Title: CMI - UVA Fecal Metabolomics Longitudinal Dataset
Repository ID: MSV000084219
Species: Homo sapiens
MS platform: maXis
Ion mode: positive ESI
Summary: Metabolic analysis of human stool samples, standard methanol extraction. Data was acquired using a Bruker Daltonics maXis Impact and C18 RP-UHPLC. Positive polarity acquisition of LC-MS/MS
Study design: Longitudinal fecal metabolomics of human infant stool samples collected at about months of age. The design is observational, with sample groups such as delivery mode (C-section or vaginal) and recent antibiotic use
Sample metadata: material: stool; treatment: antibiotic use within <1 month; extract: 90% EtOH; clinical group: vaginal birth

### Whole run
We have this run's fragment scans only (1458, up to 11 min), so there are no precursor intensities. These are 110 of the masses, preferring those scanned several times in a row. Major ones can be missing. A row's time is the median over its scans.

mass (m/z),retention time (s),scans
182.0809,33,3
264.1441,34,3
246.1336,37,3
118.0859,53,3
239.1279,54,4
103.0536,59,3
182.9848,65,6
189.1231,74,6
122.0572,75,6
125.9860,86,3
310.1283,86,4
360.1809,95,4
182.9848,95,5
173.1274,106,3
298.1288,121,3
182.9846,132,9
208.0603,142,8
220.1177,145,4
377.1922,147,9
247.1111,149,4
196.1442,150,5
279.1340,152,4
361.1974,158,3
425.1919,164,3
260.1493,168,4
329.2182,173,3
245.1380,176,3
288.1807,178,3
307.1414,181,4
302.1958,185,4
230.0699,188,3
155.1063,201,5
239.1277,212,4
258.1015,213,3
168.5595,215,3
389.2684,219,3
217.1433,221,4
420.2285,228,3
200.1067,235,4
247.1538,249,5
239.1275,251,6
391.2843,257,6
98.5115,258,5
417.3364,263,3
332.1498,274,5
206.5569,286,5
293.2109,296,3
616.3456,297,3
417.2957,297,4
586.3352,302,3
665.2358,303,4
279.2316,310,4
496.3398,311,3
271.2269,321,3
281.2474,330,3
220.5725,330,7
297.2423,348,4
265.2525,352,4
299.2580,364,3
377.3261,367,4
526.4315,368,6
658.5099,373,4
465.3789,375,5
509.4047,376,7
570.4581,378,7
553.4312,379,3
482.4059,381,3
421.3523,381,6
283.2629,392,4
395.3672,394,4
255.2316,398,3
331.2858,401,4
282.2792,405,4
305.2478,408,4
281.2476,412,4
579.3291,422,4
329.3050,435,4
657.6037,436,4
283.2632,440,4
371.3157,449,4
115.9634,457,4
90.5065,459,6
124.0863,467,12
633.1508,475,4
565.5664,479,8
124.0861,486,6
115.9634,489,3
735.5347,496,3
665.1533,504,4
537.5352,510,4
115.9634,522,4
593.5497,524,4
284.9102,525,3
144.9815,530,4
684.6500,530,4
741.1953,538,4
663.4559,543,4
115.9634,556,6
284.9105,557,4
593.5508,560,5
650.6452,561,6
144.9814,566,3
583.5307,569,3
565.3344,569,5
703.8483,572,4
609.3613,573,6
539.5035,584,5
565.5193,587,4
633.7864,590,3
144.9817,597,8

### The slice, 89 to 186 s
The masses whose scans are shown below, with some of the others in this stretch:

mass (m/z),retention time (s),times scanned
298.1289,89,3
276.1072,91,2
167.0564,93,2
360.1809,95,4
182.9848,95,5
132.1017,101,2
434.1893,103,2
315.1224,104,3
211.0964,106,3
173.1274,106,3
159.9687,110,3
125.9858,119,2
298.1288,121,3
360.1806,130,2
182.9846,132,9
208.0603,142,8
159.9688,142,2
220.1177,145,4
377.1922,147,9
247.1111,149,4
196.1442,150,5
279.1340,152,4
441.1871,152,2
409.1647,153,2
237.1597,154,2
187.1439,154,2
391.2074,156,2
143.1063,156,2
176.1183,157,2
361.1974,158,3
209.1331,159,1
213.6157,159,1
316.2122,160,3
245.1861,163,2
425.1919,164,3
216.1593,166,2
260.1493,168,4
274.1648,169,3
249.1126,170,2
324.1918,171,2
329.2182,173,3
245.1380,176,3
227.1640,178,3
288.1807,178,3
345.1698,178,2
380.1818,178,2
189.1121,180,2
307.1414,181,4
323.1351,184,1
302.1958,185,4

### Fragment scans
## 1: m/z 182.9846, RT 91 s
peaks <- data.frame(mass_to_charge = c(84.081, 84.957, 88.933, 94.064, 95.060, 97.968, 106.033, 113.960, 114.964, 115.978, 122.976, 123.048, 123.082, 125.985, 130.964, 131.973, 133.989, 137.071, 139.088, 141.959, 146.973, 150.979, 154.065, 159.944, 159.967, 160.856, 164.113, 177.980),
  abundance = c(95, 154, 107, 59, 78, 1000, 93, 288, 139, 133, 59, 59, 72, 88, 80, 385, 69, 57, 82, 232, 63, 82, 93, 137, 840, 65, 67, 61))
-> Likely inorganic or metal-containing ion.

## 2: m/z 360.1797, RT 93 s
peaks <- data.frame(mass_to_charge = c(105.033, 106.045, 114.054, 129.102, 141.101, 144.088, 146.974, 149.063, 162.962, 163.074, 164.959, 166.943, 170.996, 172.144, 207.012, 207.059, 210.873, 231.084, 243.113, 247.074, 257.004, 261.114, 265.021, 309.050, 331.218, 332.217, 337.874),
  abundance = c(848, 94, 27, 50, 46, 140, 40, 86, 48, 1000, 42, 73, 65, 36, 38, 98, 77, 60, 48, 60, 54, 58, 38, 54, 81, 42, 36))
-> Ion formula C20H26NO5+; adduct and structure open. A better scan would help confirm this.
Peak formulas, by exact mass: 105.033 = C7H5O+; 163.074 = C10H11O2+; 247.074 = C17H11O2+

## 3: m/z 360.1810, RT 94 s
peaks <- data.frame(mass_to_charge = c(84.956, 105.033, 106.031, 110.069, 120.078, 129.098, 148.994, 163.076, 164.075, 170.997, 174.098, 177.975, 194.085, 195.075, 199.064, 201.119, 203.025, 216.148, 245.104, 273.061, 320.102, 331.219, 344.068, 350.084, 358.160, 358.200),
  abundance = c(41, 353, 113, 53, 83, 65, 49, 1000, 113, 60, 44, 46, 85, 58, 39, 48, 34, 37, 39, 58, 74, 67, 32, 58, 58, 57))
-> Ion formula C20H26NO5+; adduct and structure open. A better scan would help confirm this.
Peak formulas, by exact mass: 105.033 = C7H5O+; 163.076 = C10H11O2+

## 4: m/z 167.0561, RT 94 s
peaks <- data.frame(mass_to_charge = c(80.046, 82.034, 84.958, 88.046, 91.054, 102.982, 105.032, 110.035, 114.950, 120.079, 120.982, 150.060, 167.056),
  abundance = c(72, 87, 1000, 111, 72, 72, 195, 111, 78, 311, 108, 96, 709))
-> Ion formula probably C6H7N4O2+. The call may need more than this one scan. Some main peaks are unassigned, so the spectrum may be mixed.

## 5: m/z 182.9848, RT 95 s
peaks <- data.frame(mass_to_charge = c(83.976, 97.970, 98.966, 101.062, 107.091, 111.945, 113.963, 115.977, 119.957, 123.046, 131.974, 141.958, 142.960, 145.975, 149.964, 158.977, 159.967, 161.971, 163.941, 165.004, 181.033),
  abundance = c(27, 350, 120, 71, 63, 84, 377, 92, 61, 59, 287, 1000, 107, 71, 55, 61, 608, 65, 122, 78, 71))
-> Likely inorganic or metal-containing ion.

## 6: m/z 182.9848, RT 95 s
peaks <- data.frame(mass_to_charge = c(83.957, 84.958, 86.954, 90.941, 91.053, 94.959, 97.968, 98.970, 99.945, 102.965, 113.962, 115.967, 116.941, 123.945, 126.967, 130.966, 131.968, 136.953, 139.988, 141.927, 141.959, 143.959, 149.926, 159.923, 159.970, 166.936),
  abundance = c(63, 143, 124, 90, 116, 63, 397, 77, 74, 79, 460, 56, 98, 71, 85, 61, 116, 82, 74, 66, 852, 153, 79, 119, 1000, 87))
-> Likely inorganic or metal-containing ion.

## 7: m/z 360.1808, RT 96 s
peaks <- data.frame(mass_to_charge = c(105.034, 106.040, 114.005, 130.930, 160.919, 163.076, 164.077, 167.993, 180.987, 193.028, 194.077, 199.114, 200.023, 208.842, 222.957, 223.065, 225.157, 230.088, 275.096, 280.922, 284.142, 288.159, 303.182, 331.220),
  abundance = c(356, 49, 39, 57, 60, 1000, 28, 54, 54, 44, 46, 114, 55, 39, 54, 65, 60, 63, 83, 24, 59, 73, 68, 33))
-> Ion formula C20H26NO5+; adduct and structure open. A better scan would help confirm this.
Peak formulas, by exact mass: 105.034 = C7H5O+; 163.076 = C10H11O2+

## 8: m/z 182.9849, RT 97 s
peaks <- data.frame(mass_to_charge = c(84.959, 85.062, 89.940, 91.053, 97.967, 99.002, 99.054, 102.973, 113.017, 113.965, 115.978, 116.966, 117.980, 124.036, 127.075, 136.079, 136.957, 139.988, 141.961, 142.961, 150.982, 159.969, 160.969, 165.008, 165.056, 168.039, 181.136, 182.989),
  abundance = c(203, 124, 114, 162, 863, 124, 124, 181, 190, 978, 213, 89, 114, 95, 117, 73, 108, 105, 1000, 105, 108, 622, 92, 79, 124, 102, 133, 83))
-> Likely inorganic or metal-containing ion.

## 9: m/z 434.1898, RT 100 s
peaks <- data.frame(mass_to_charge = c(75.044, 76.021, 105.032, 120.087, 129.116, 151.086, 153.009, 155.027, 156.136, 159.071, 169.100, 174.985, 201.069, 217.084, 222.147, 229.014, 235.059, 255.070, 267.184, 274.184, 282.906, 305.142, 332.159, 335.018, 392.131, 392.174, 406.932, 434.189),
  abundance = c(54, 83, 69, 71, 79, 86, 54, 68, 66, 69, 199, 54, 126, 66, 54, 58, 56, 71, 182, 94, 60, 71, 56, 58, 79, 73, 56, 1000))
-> Fragments with one fitting formula: 169.100 C13H13+, 151.086 C8H11N2O+, 75.044 C3H7O2+.

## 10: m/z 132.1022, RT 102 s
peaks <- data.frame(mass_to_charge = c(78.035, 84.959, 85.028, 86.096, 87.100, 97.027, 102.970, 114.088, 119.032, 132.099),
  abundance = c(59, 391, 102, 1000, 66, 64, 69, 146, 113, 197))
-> C6H14NO2+; most likely C6H13NO2 as [M+H]+. No structure assigned. Class: Carboxylic acids and derivatives. A better scan would help confirm this.
Peak formulas, by exact mass: 86.096 = C5H12N+ (loss of CH2O2)
Chance of each structure for C6H13NO2 [M+H]+: Leucine, CC(C)CC(N)C(=O)O 0.25; Isoleucine, CCC(C)C(N)C(=O)O 0.03; other 0.72

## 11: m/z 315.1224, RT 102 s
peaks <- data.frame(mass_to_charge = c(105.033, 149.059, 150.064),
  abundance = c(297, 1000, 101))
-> [M+H]+ of C18H18O5, probably Diethylene glycol dibenzoate, O=C(OCCOCCOC(=O)c1ccccc1)c1ccccc1.
Peak formulas, by exact mass: 105.033 = C7H5O+ benzoyl; 149.059 = C9H9O2+
Chance of each structure for C18H18O5 [M+H]+: Diethylene glycol dibenzoate, O=C(OCCOCCOC(=O)c1ccccc1)c1ccccc1 0.84; other 0.16

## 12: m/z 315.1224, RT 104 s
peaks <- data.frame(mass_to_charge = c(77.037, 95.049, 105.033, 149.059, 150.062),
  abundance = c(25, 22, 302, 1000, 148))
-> [M+H]+ of C18H18O5, probably Diethylene glycol dibenzoate, O=C(OCCOCCOC(=O)c1ccccc1)c1ccccc1.
Peak formulas, by exact mass: 105.033 = C7H5O+ benzoyl; 149.059 = C9H9O2+
Chance of each structure for C18H18O5 [M+H]+: Diethylene glycol dibenzoate, O=C(OCCOCCOC(=O)c1ccccc1)c1ccccc1 0.84; other 0.16

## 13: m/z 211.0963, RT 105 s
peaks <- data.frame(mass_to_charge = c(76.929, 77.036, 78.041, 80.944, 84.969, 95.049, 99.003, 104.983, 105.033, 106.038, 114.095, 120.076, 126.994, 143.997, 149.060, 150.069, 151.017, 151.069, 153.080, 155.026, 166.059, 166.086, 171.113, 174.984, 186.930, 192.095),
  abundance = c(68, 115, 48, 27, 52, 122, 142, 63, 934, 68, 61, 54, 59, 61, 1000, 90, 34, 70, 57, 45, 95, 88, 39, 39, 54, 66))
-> Ion formula C11H15O4+; adduct and structure open. A better scan would help confirm this.

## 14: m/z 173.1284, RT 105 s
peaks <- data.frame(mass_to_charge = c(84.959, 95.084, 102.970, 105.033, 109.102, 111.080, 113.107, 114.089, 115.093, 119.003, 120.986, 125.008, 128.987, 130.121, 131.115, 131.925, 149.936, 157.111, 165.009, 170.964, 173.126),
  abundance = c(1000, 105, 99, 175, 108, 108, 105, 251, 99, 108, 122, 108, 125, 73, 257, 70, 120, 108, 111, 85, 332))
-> Ion formula C8H17N2O2+; adduct and structure open. A better scan would help confirm this. Some main peaks are unassigned, so the spectrum may be mixed.

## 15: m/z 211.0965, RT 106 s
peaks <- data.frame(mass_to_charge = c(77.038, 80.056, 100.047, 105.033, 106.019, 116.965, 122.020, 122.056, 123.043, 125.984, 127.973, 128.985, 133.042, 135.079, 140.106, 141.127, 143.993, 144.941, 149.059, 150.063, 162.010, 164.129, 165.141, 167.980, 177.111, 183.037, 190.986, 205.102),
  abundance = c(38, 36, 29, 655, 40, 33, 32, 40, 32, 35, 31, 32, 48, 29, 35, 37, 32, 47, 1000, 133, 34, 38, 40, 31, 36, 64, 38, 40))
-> [M+H]+ of C11H14O4, probably 2-(2-Hydroxyethoxy)ethyl benzoate, O=C(OCCOCCO)c1ccccc1. Class: Benzene and substituted derivatives. A better scan would help confirm this.
Peak formulas, by exact mass: 105.033 = C7H5O+ benzoyl; 149.059 = C9H9O2+ (loss of C2H6O2)
Chance of each structure for C11H14O4 [M+H]+: 2-(2-Hydroxyethoxy)ethyl benzoate, O=C(OCCOCCO)c1ccccc1 0.77; other 0.23

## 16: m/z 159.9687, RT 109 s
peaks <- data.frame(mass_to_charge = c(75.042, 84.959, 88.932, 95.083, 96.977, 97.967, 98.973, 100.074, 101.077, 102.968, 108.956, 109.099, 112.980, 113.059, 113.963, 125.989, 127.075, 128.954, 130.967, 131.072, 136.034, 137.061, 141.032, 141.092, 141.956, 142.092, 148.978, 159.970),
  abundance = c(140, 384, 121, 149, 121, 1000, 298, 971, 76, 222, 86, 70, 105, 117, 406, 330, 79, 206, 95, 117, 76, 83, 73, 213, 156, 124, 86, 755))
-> Likely inorganic or metal-containing ion. A better scan would help confirm this.

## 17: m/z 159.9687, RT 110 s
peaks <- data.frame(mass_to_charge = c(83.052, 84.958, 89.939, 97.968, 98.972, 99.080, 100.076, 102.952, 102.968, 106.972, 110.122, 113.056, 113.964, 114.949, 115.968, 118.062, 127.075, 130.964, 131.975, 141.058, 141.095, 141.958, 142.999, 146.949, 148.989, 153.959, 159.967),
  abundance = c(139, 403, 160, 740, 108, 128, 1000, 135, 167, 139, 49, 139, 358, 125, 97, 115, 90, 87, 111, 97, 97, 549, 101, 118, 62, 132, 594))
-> Likely inorganic or metal-containing ion.

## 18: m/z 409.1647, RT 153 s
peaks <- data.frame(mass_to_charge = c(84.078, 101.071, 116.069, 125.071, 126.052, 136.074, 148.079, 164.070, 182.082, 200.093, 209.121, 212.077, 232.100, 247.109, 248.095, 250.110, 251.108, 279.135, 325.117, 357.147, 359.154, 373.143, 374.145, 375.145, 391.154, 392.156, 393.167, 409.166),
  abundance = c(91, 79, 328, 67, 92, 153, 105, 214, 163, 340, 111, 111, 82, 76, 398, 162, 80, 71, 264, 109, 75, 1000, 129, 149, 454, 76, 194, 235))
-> Losses from the precursor: H2O to 391.154. Fragments with one fitting formula: 101.071 C4H9N2O+.

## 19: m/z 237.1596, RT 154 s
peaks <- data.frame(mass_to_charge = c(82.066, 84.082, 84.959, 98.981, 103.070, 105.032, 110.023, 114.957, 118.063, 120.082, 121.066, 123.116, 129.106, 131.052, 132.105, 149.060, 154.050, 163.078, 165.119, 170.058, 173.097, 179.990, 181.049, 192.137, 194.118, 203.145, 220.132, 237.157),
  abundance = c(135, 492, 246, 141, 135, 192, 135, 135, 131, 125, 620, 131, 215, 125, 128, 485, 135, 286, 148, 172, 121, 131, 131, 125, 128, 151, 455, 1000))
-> Ion formula probably C13H21N2O2+.

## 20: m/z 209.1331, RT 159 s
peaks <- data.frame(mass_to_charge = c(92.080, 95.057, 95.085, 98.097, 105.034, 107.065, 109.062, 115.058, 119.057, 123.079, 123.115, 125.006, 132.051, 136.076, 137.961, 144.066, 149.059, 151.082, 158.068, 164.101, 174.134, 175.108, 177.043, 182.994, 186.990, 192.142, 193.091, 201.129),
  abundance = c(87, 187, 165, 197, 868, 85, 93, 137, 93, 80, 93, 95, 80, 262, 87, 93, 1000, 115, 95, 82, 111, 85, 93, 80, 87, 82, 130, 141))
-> Unknown.

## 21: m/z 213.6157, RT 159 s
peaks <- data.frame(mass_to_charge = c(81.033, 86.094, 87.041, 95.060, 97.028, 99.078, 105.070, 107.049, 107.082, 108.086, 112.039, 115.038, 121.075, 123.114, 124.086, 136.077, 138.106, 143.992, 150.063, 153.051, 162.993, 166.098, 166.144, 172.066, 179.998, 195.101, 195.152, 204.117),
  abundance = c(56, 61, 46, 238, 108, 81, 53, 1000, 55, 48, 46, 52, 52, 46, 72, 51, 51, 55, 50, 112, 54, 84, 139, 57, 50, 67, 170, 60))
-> No annotation.

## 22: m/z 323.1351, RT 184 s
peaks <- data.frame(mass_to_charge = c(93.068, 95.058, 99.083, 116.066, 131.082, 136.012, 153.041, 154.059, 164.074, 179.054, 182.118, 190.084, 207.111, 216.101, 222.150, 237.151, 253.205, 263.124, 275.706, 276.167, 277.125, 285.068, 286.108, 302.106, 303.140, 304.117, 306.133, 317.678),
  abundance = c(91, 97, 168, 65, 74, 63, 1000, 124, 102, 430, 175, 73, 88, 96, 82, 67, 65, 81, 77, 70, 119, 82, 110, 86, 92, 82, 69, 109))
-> No annotation.

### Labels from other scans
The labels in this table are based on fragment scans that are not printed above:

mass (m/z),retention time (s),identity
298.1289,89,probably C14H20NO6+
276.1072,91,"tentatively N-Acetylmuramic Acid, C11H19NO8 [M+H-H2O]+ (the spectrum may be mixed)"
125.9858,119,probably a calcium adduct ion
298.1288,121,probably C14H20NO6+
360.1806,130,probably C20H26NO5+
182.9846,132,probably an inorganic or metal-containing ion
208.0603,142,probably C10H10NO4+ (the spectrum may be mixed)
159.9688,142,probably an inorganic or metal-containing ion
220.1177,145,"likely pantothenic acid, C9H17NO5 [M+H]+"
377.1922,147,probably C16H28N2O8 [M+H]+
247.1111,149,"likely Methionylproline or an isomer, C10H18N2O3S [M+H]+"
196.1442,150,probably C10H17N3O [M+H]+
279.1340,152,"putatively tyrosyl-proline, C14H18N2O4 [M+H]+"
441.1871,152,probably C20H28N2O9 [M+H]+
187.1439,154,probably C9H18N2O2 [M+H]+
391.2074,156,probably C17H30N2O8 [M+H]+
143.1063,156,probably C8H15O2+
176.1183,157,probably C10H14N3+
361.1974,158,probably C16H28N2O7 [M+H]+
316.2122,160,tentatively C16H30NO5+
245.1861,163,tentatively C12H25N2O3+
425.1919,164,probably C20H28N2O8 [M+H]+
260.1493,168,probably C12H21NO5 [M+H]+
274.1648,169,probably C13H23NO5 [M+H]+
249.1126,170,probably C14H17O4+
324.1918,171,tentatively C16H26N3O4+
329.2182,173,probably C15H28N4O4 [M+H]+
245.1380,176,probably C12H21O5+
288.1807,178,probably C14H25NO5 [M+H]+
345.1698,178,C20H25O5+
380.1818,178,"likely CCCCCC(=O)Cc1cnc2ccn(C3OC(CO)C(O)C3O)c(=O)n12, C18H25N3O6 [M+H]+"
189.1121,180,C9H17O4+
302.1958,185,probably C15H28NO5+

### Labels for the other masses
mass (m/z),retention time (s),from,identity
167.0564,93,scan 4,tentatively C6H7N4O2+ (the spectrum may be mixed)
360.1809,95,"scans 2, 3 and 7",probably C20H26NO5+
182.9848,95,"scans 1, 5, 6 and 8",probably an inorganic or metal-containing ion
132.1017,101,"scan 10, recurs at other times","probably C6H13NO2 [M+H]+ (perhaps background, or a peak's tail)"
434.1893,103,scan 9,unknown
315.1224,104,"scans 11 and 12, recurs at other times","likely Diethylene glycol dibenzoate, C18H18O5 [M+H]+, usually a lab contaminant (perhaps background, or a peak's tail)"
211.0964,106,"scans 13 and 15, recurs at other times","likely 2-(2-Hydroxyethoxy)ethyl benzoate, C11H14O4 [M+H]+, usually a lab contaminant (perhaps background, or a peak's tail)"
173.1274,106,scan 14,probably C8H17N2O2+ (the spectrum may be mixed)
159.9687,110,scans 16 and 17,probably an inorganic or metal-containing ion
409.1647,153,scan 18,unknown
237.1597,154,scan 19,tentatively C13H21N2O2+
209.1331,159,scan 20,unknown
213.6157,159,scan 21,unknown
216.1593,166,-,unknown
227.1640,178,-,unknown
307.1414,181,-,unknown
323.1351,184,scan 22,unknown